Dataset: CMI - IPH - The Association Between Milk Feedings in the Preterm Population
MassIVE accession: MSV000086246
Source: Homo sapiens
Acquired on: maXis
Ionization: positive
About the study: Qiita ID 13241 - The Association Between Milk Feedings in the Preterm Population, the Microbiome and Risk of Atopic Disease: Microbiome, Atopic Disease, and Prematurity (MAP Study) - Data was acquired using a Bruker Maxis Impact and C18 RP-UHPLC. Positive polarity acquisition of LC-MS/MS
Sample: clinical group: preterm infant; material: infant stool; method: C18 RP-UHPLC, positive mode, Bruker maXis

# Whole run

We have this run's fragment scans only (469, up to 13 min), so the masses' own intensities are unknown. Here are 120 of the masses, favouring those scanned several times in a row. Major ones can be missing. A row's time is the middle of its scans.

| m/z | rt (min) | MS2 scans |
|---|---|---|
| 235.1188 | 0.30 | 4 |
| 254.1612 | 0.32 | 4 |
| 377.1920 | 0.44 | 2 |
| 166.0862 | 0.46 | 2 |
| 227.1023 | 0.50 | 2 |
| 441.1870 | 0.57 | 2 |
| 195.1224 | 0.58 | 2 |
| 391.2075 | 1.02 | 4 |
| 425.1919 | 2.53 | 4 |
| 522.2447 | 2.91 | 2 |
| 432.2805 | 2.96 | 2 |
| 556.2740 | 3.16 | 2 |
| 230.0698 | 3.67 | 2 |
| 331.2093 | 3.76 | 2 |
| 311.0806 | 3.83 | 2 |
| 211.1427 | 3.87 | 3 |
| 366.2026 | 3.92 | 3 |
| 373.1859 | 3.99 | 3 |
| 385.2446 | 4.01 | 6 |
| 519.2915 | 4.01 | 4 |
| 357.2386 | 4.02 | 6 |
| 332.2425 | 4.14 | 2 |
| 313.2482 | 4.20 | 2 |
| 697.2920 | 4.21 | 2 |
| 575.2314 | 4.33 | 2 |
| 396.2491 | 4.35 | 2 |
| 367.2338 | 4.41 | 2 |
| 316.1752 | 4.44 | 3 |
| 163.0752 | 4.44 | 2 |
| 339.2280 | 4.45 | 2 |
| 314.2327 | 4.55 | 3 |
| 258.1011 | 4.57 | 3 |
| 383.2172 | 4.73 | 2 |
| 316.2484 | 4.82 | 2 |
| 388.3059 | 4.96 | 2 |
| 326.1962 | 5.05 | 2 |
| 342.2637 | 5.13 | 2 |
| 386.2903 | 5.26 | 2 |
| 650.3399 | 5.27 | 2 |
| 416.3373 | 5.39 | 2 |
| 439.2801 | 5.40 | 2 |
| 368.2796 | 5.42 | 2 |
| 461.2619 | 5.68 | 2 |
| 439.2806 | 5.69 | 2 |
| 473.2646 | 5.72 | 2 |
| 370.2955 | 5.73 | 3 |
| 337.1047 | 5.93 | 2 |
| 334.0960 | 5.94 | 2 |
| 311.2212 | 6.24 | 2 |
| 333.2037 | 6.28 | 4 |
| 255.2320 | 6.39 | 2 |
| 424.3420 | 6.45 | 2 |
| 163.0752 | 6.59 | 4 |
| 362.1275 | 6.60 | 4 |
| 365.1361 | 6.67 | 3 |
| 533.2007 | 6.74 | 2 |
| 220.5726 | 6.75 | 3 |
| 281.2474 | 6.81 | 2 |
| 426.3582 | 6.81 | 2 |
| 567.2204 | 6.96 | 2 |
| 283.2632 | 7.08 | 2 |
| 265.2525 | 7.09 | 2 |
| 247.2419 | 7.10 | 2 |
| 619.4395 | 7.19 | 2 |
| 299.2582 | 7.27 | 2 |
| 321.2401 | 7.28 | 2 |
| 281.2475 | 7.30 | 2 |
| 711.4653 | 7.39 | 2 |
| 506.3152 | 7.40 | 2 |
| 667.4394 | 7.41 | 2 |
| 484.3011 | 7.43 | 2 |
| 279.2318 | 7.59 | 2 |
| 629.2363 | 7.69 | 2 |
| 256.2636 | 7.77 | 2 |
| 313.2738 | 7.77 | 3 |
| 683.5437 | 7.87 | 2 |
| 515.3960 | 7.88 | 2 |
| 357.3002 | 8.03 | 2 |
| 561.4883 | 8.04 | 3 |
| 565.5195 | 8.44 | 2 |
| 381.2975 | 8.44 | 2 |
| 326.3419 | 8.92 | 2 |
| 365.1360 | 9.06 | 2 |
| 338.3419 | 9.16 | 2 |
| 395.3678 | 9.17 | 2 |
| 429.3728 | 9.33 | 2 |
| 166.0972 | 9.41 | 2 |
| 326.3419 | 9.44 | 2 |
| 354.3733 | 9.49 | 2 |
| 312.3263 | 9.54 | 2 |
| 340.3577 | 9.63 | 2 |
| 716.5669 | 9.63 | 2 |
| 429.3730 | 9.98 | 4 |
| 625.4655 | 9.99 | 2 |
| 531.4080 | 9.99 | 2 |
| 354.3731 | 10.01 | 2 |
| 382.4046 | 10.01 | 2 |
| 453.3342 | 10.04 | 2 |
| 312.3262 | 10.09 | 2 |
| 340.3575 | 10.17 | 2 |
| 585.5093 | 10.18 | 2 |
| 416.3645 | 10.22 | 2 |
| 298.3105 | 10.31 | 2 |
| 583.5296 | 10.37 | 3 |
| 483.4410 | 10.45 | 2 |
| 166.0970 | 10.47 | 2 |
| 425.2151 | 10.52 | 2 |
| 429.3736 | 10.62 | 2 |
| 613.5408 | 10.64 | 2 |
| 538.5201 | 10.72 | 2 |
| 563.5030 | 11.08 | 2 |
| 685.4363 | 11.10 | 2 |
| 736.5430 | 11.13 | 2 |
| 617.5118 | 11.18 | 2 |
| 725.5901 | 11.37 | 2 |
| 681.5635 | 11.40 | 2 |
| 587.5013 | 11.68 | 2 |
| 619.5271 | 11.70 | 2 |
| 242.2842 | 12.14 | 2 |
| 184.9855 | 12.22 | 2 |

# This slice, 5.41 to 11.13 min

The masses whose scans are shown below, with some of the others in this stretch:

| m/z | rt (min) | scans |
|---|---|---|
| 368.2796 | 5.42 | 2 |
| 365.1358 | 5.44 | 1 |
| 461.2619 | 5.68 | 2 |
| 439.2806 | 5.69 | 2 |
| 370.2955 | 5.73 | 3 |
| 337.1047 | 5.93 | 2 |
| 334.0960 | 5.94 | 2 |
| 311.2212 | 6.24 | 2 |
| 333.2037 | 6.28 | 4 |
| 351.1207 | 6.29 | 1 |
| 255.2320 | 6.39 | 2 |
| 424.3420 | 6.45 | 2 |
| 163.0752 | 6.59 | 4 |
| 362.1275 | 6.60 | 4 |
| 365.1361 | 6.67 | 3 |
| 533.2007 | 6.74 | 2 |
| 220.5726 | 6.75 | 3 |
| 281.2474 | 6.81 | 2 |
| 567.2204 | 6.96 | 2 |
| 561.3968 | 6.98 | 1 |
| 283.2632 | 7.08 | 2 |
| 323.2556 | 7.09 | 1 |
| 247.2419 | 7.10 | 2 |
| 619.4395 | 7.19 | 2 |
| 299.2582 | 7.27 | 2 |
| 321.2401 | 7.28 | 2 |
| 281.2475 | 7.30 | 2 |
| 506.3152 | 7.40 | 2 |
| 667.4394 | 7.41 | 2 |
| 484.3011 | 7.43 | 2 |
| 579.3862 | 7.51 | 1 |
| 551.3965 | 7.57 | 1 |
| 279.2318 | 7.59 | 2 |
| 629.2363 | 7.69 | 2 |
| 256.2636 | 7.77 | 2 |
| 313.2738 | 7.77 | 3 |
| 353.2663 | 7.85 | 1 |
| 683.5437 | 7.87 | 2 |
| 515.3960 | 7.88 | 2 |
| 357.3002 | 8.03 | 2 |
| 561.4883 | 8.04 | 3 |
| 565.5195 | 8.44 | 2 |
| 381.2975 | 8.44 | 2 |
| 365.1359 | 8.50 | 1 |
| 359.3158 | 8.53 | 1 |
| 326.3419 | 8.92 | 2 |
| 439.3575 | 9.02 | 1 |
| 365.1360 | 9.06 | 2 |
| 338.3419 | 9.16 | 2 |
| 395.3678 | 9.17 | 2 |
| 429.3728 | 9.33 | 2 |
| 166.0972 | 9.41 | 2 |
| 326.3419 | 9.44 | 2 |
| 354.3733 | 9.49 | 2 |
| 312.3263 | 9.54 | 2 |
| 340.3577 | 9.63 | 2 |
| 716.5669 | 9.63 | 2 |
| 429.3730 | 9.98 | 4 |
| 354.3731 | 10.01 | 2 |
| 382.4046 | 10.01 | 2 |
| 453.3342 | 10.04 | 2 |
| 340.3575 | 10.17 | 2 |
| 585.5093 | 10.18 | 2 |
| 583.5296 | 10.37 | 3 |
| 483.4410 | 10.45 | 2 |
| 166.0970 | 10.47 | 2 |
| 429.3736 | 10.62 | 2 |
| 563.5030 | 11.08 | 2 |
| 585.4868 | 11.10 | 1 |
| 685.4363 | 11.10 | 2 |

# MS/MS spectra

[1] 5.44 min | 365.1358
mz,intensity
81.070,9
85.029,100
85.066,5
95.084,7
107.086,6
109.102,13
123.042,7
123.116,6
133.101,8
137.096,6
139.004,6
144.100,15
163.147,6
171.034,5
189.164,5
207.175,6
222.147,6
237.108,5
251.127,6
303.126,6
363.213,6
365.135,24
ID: [M+Na]+ of C20H22O5; best candidate, uncertain: Di(propylene glycol) dibenzoate, CC(COCC(C)OC(=O)c1ccccc1)OC(=O)c1ccccc1. This ion alone may not settle the call. Confidence 0.56.
Peak assignments:
- 365.135 C20H22NaO5+ precursor
- 251.127 C14H19O4+
- 137.096 C9H13O+
- 133.101 C10H13+
- 123.116 C9H15+
- 109.102 C8H13+
- 107.086 C8H11+
- 85.029 C4H5O2+
- 81.070 C6H9+

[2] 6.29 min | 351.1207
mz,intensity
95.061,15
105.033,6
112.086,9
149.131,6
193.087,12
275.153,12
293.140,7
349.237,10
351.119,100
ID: Ion formula C19H20NaO5+; adduct and structure open. This ion alone may not settle the call.

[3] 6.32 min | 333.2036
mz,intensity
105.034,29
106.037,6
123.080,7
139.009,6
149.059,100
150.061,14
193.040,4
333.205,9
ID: Ion C18H30NaO4+, likely [M+Na]+ of C18H30O4; structure open. This ion alone may not settle the call. Confidence 0.83.
Peak assignments:
- 333.205 C18H30NaO4+ precursor
- 149.059 C9H9O2+
- 123.080 C8H11O+
- 105.034 C7H5O+

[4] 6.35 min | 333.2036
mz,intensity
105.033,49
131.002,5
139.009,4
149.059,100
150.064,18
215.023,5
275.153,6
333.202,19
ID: Ion C18H30NaO4+, likely [M+Na]+ of C18H30O4; structure open. This ion alone may not settle the call. Confidence 0.83.
Peak assignments:
- 333.202 C18H30NaO4+ precursor
- 149.059 C9H9O2+
- 105.033 C7H5O+

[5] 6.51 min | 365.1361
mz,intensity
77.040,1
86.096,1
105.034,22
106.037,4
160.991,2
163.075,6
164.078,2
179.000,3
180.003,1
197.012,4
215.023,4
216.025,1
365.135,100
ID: [M+Na]+ of C20H22O5; best candidate, uncertain: Di(propylene glycol) dibenzoate, CC(COCC(C)OC(=O)c1ccccc1)OC(=O)c1ccccc1. Confidence 0.54.
Ranked candidates for C20H22O5 [M+Na]+:
- Di(propylene glycol) dibenzoate, CC(COCC(C)OC(=O)c1ccccc1)OC(=O)c1ccccc1 (54%)
- 2-(2-benzoyloxypropoxy)propyl benzoate, CC(COC(=O)c1ccccc1)OCC(C)OC(=O)c1ccccc1 (16%)
- 2-(1-benzoyloxypropan-2-yloxy)propyl benzoate, CC(COC(=O)c1ccccc1)OC(C)COC(=O)c1ccccc1 (7%)
- something else (23%)
Peak assignments:
- 365.135 C20H22NaO5+ precursor
- 163.075 C10H11O2+
- 105.034 C7H5O+
- 77.040 C6H5+

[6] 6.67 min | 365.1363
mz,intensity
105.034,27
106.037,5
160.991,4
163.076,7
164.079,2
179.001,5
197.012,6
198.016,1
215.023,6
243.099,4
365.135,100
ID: [M+Na]+ of C20H22O5; best candidate, uncertain: Di(propylene glycol) dibenzoate, CC(COCC(C)OC(=O)c1ccccc1)OC(=O)c1ccccc1. Confidence 0.55.
Ranked candidates for C20H22O5 [M+Na]+:
- Di(propylene glycol) dibenzoate, CC(COCC(C)OC(=O)c1ccccc1)OC(=O)c1ccccc1 (55%)
- 2-(2-benzoyloxypropoxy)propyl benzoate, CC(COC(=O)c1ccccc1)OCC(C)OC(=O)c1ccccc1 (16%)
- 2-(1-benzoyloxypropan-2-yloxy)propyl benzoate, CC(COC(=O)c1ccccc1)OC(C)COC(=O)c1ccccc1 (7%)
- something else (22%)
Peak assignments:
- 365.135 C20H22NaO5+ precursor
- 243.099 C13H16NaO3+
- 163.076 C10H11O2+
- 105.034 C7H5O+

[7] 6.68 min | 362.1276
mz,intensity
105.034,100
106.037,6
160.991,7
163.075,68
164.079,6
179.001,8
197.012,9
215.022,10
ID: Ranked ion formulas (unconfirmed): C15H24NO7S+, score 0.13. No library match.

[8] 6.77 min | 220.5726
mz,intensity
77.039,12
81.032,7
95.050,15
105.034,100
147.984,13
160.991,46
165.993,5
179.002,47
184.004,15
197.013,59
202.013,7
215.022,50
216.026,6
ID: No confident formula. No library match.

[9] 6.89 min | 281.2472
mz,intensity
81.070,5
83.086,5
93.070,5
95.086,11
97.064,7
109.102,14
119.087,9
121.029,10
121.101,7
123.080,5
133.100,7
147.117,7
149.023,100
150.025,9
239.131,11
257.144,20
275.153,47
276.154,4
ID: Ion formula C18H33O2+; adduct and structure open. This scan alone may not settle the call. Much of the strong signal is not assigned to this ion.

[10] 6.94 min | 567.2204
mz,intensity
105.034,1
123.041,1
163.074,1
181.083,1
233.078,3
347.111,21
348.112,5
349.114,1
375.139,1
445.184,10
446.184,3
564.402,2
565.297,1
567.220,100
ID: Ion C29H36NaO10+, likely [M+Na]+ of C29H36O10; structure open. Confidence 0.81.
Peak assignments:
- 567.220 C29H36NaO10+ precursor
- 347.111 C16H20NaO7+
- 233.078 C11H14NaO4+
- 163.074 C8H12NaO2+
- 105.034 C7H5O+

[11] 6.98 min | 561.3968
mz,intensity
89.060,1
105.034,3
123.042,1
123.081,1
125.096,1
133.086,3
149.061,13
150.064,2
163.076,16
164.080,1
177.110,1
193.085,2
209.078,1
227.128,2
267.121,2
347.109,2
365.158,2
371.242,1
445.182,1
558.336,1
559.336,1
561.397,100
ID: Fragments with one fitting formula: 133.086 C6H13O3+, 125.096 C8H13O+, 123.081 C8H11O+, 89.060 C4H9O2+. Commonly read as 133.086 (polyethylene glycol unit), though other structures fit. No confident formula. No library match.

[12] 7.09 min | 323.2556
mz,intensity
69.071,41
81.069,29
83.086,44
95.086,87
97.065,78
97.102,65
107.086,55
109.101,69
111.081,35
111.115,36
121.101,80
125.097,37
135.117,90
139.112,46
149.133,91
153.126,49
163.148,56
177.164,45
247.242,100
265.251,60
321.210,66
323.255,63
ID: Best ion formula, uncertain: C18H36NaO3+. Confidence 0.75.
Ranked candidates for C18H36O3 [M+Na]+:
- 18-hydroxyoctadecanoic acid, O=C(O)CCCCCCCCCCCCCCCCCO (24%)
- 10(S)-Hydroxyoctadecanoic acid, CCCCCCCCC(O)CCCCCCCCC(=O)O (11%)
- 9-hydroxy-octadecanoate, CCCCCCCCCC(O)CCCCCCCC(=O)O (4%)
- 11-Hydroxystearic acid, CCCCCCCC(O)CCCCCCCCCC(=O)O (4%)
- something else (57%)
Peak assignments:
- 323.255 C18H36NaO3+ precursor
- 265.251 C16H34NaO+
- 247.242 C18H31+
- 177.164 C13H21+
- 163.148 C12H19+
- 149.133 C11H17+
- 139.112 C9H15O+
- 135.117 C10H15+
- 125.097 C8H13O+
- 121.101 C9H13+
- 111.081 C7H11O+
- 109.101 C8H13+
- 107.086 C8H11+
- 97.102 C7H13+
- 97.065 C6H9O+
- 95.086 C7H11+
- 83.086 C6H11+
- 81.069 C6H9+
- 69.071 C5H9+

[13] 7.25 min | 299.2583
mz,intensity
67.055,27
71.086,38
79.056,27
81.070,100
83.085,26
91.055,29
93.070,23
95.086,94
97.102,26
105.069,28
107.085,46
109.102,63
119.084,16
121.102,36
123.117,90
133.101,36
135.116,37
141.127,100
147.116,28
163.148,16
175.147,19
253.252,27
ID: [M+H]+ of C18H34O3; best candidate, uncertain: 10-Oxooctadecanoic acid, CCCCCCCCC(=O)CCCCCCCCC(=O)O. Confidence 0.65.
Ranked candidates for C18H34O3 [M+H]+:
- 10-Oxooctadecanoic acid, CCCCCCCCC(=O)CCCCCCCCC(=O)O (65%)
- something else (35%)
Peak assignments:
- 253.252 C17H33O+
- 163.148 C12H19+
- 147.116 C11H15+
- 141.127 C9H17O+
- 133.101 C10H13+
- 123.117 C9H15+
- 121.102 C9H13+
- 109.102 C8H13+
- 107.085 C8H11+
- 97.102 C7H13+
- 95.086 C7H11+
- 93.070 C7H9+
- 91.055 C7H7+
- 83.085 C6H11+
- 81.070 C6H9+
- 71.086 C5H11+

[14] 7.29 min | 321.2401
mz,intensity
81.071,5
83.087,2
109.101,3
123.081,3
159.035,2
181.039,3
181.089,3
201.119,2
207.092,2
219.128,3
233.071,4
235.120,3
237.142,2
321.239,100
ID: Comes out with scan 13, and the two masses fit one molecule, C18H34O3, as [M+H]+ there and [M+Na]+ here. That would make the ion C18H34NaO3+.

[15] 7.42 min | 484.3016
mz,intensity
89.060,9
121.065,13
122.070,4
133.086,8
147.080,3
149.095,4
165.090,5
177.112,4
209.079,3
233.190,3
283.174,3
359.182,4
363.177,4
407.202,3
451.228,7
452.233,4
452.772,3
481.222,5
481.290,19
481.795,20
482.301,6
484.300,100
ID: Fragments with one fitting formula: 133.086 C6H13O3+, 121.065 C8H9O+, 89.060 C4H9O2+. Commonly read as 133.086 (polyethylene glycol unit), 89.060 (polyethylene glycol unit), though other structures fit. No confident formula. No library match.

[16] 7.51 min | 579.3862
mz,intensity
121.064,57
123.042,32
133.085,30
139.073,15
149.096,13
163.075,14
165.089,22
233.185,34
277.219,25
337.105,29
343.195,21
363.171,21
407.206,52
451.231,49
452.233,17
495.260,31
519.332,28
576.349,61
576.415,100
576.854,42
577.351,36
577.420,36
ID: Fragments with one fitting formula: 149.096 C10H13O+. No confident formula. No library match.

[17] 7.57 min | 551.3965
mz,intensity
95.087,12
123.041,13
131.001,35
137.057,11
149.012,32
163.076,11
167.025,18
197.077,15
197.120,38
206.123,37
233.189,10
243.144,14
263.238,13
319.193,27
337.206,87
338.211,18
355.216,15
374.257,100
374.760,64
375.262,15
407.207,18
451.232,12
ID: No confident formula. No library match.

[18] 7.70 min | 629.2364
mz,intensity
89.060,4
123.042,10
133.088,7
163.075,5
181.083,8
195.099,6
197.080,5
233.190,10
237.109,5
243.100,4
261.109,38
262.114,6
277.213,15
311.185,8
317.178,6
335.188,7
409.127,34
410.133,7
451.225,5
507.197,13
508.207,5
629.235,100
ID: Fragments with one fitting formula: 89.060 C4H9O2+. No confident formula. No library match.

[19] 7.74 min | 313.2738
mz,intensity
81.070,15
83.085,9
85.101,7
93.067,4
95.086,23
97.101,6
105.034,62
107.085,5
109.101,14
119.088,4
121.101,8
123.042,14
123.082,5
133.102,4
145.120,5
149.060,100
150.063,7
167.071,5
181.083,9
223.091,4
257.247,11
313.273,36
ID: Ion formula C19H37O3+; adduct and structure open. This scan alone may not settle the call.

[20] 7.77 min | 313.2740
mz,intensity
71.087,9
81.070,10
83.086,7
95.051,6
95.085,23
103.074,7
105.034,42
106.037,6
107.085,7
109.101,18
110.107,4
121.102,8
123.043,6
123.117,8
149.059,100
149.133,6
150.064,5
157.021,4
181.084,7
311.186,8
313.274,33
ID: Ion formula C19H37O3+; adduct and structure open. This scan alone may not settle the call.

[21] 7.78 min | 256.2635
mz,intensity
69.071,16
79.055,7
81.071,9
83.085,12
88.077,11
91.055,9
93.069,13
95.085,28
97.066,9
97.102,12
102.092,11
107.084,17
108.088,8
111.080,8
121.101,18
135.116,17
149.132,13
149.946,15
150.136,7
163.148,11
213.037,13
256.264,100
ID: Ion formula C16H34NO+; adduct and structure open.

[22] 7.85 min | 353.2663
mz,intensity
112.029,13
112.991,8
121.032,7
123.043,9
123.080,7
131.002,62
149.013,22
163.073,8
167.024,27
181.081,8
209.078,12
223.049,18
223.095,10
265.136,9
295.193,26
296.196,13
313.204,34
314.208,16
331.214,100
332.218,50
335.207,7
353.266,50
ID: Best ion formula, uncertain: C19H38NaO4+. This ion alone may not settle the call. Much of the strong signal is not assigned to this ion.

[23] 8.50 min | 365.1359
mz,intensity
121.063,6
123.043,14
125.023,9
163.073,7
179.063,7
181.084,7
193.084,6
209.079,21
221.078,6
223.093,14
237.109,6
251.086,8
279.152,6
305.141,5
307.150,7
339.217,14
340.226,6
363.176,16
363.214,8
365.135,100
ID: Best ion formula, uncertain: C20H22NaO5+.

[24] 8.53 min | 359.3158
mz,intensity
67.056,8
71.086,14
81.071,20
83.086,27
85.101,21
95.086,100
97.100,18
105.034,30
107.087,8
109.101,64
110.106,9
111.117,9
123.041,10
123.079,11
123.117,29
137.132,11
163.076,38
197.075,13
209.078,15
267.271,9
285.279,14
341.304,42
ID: Probably MG 18:0, C21H42O4, as [M+H]+. Confidence 0.74.
Peak assignments:
- 341.304 C21H41O3+
- 285.279 C18H37O2+
- 137.132 C10H17+
- 123.117 C9H15+
- 111.117 C8H15+
- 109.101 C8H13+
- 107.087 C8H11+
- 97.100 C7H13+
- 95.086 C7H11+
- 85.101 C6H13+
- 83.086 C6H11+
- 81.071 C6H9+
- 71.086 C5H11+

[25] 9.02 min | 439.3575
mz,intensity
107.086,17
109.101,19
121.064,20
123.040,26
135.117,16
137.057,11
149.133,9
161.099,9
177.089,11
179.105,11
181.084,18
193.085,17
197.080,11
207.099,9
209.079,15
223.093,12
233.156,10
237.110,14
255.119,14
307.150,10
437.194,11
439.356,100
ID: Best ion formula, uncertain: C30H47O2+.

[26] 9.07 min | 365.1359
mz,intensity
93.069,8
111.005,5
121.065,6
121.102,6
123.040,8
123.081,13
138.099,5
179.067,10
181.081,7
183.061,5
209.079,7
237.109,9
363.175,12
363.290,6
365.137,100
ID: Best ion formula, uncertain: C20H22NaO5+. Confidence 0.77.
Peak assignments:
- 365.137 C20H22NaO5+ precursor
- 209.079 C9H14NaO4+
- 179.067 C8H12NaO3+
- 123.081 C8H11O+
- 121.102 C9H13+
- 121.065 C8H9O+
- 111.005 C3H4NaO3+
- 93.069 C7H9+

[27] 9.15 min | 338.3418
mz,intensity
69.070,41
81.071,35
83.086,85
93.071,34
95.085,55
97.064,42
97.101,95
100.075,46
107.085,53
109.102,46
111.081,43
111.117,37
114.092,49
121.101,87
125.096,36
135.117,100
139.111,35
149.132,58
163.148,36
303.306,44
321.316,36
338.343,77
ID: Ion C22H44NO+, likely [M+H]+ of C22H43NO; structure open. Confidence 0.96.
Peak assignments:
- 338.343 C22H44NO+ precursor
- 321.316 C22H41O+
- 163.148 C12H19+
- 149.132 C11H17+
- 139.111 C9H15O+
- 135.117 C10H15+
- 125.096 C8H13O+
- 121.101 C9H13+
- 114.092 C6H12NO+
- 111.117 C8H15+
- 111.081 C7H11O+
- 109.102 C8H13+
- 107.085 C8H11+
- 100.075 C5H10NO+
- 97.101 C7H13+
- 97.064 C6H9O+
- 95.085 C7H11+
- 93.071 C7H9+
- 83.086 C6H11+
- 81.071 C6H9+
- 69.070 C5H9+

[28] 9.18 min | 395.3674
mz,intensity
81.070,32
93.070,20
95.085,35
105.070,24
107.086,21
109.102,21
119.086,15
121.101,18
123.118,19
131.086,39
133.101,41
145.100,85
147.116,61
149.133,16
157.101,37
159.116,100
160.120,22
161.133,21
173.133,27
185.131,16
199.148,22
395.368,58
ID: Best ion formula, uncertain: C29H47+. Confidence 0.88.
Ranked candidates:
- Ikshusterol, CCC(CCC(C)C1CCC2C3C(O)C=C4CC(O)CCC4(C)C3CCC12C)C(C)C as [M+H-2H2O]+ (19%)
- Stigmast-4-ene-3,6-diol, CCC(CCC(C)C1CCC2C3CC(O)C4=CC(O)CCC4(C)C3CCC12C)C(C)C as [M+H-2H2O]+ (4%)
- CCC(CCC(C)C1CCC2C3C=CC4=CC=CCC4(C)C3CCC12C)C(C)C as [M+H]+ (4%)
- something else (73%)
Peak assignments:
- 395.368 C29H47+ precursor
- 199.148 C15H19+
- 173.133 C13H17+
- 161.133 C12H17+
- 159.116 C12H15+
- 157.101 C12H13+
- 149.133 C11H17+
- 147.116 C11H15+
- 145.100 C11H13+
- 133.101 C10H13+
- 131.086 C10H11+
- 121.101 C9H13+
- 119.086 C9H11+
- 109.102 C8H13+
- 107.086 C8H11+
- 105.070 C8H9+
- 95.085 C7H11+
- 93.070 C7H9+
- 81.070 C6H9+

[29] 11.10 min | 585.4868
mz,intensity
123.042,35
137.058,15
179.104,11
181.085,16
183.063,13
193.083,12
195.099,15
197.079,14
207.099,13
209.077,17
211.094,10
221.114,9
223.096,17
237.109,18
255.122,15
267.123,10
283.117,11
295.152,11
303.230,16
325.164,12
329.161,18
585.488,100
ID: Best ion formula, uncertain: C36H66NaO4+. This ion alone may not settle the call.

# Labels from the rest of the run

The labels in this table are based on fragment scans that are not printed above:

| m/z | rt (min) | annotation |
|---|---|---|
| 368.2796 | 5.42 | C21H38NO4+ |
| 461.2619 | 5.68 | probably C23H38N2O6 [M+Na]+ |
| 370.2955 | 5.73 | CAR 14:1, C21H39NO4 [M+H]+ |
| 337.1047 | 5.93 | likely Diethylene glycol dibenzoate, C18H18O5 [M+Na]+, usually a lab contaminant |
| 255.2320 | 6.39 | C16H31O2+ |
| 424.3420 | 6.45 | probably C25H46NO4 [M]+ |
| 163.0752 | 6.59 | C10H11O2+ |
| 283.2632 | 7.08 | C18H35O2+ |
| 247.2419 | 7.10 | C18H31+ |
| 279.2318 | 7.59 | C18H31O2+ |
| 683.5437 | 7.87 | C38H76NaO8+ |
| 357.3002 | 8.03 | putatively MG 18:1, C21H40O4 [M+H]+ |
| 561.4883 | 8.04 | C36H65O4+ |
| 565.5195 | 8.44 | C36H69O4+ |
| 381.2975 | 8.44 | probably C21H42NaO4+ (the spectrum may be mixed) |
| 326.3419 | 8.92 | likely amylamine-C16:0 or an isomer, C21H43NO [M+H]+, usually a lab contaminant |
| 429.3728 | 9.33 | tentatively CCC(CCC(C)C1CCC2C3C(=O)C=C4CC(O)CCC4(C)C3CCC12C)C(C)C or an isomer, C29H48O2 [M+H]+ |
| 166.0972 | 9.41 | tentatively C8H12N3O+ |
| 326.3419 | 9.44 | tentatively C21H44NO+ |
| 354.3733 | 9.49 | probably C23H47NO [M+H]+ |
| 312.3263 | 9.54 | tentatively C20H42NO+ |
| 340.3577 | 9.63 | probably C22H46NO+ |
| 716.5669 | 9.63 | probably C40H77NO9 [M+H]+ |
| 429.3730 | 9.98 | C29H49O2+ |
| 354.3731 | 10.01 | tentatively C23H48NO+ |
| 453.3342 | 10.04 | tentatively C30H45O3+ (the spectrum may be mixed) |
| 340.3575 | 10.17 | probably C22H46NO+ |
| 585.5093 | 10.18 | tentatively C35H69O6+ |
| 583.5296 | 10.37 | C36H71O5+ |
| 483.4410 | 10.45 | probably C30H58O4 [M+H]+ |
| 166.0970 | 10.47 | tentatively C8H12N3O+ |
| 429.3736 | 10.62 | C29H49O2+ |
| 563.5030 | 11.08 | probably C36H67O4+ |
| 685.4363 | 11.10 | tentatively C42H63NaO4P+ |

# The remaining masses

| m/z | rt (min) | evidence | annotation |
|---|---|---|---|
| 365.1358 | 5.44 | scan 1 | tentatively Di(propylene glycol) dibenzoate, C20H22O5 [M+Na]+, usually a lab contaminant |
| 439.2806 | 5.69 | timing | probably [M+H]+ of the molecule that gives 461.2619 (C23H38N2O6) |
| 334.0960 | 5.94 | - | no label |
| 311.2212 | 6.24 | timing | probably [M+H]+ of the molecule that gives 333.2037 (C18H30O4) |
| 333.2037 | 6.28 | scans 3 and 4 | probably C18H30O4 [M+Na]+ |
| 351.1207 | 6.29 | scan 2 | probably C19H20NaO5+ |
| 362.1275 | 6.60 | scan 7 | no label |
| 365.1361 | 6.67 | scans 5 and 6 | tentatively Di(propylene glycol) dibenzoate, C20H22O5 [M+Na]+, usually a lab contaminant |
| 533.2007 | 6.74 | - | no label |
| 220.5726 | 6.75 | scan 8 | no label |
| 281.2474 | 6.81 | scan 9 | probably C18H33O2+ (the spectrum may be mixed) |
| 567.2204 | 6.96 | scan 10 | probably C29H36O10 [M+Na]+ |
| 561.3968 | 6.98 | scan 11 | no label |
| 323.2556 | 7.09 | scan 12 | tentatively C18H36NaO3+ |
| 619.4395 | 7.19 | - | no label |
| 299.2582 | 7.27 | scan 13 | tentatively 10-Oxooctadecanoic acid, C18H34O3 [M+H]+ |
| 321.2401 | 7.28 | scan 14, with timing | probably [M+Na]+ of the molecule that gives 299.2582 (tentatively 10-Oxooctadecanoic acid) |
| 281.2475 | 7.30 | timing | probably [M+H-H2O]+ of the molecule that gives 299.2582 (tentatively 10-Oxooctadecanoic acid) |
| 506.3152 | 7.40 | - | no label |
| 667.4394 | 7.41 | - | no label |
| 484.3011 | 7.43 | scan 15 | no label |
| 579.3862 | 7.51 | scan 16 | no label |
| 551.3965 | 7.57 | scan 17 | no label |
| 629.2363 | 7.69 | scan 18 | no label |
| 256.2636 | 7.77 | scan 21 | probably C16H34NO+ |
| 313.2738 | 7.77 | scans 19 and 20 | probably C19H37O3+ |
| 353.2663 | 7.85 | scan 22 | tentatively C19H38NaO4+ (the spectrum may be mixed) |
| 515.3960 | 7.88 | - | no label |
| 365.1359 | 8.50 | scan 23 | tentatively C20H22NaO5+ |
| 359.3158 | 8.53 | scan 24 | likely MG 18:0, C21H42O4 [M+H]+ |
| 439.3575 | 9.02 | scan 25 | tentatively C30H47O2+ |
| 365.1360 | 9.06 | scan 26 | tentatively C20H22NaO5+ |
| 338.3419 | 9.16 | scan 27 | probably C22H43NO [M+H]+ |
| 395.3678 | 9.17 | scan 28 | tentatively C29H47+ |
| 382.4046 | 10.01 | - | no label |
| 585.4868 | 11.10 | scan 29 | tentatively C36H66NaO4+ |

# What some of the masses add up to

- At 5.68 min, 2 masses probably come from one molecule, C23H38N2O6: 461.2619 [M+Na]+ and 439.2806 [M+H]+.
- At 6.28 min, 2 masses probably come from one molecule, C18H30O4: 333.2037 [M+Na]+ and 311.2212 [M+H]+.
- At 7.27 min, 3 masses probably come from one molecule, tentatively 10-Oxooctadecanoic acid (C18H34O3): 299.2582 [M+H]+, 321.2401 [M+Na]+ and 281.2475 [M+H-H2O]+.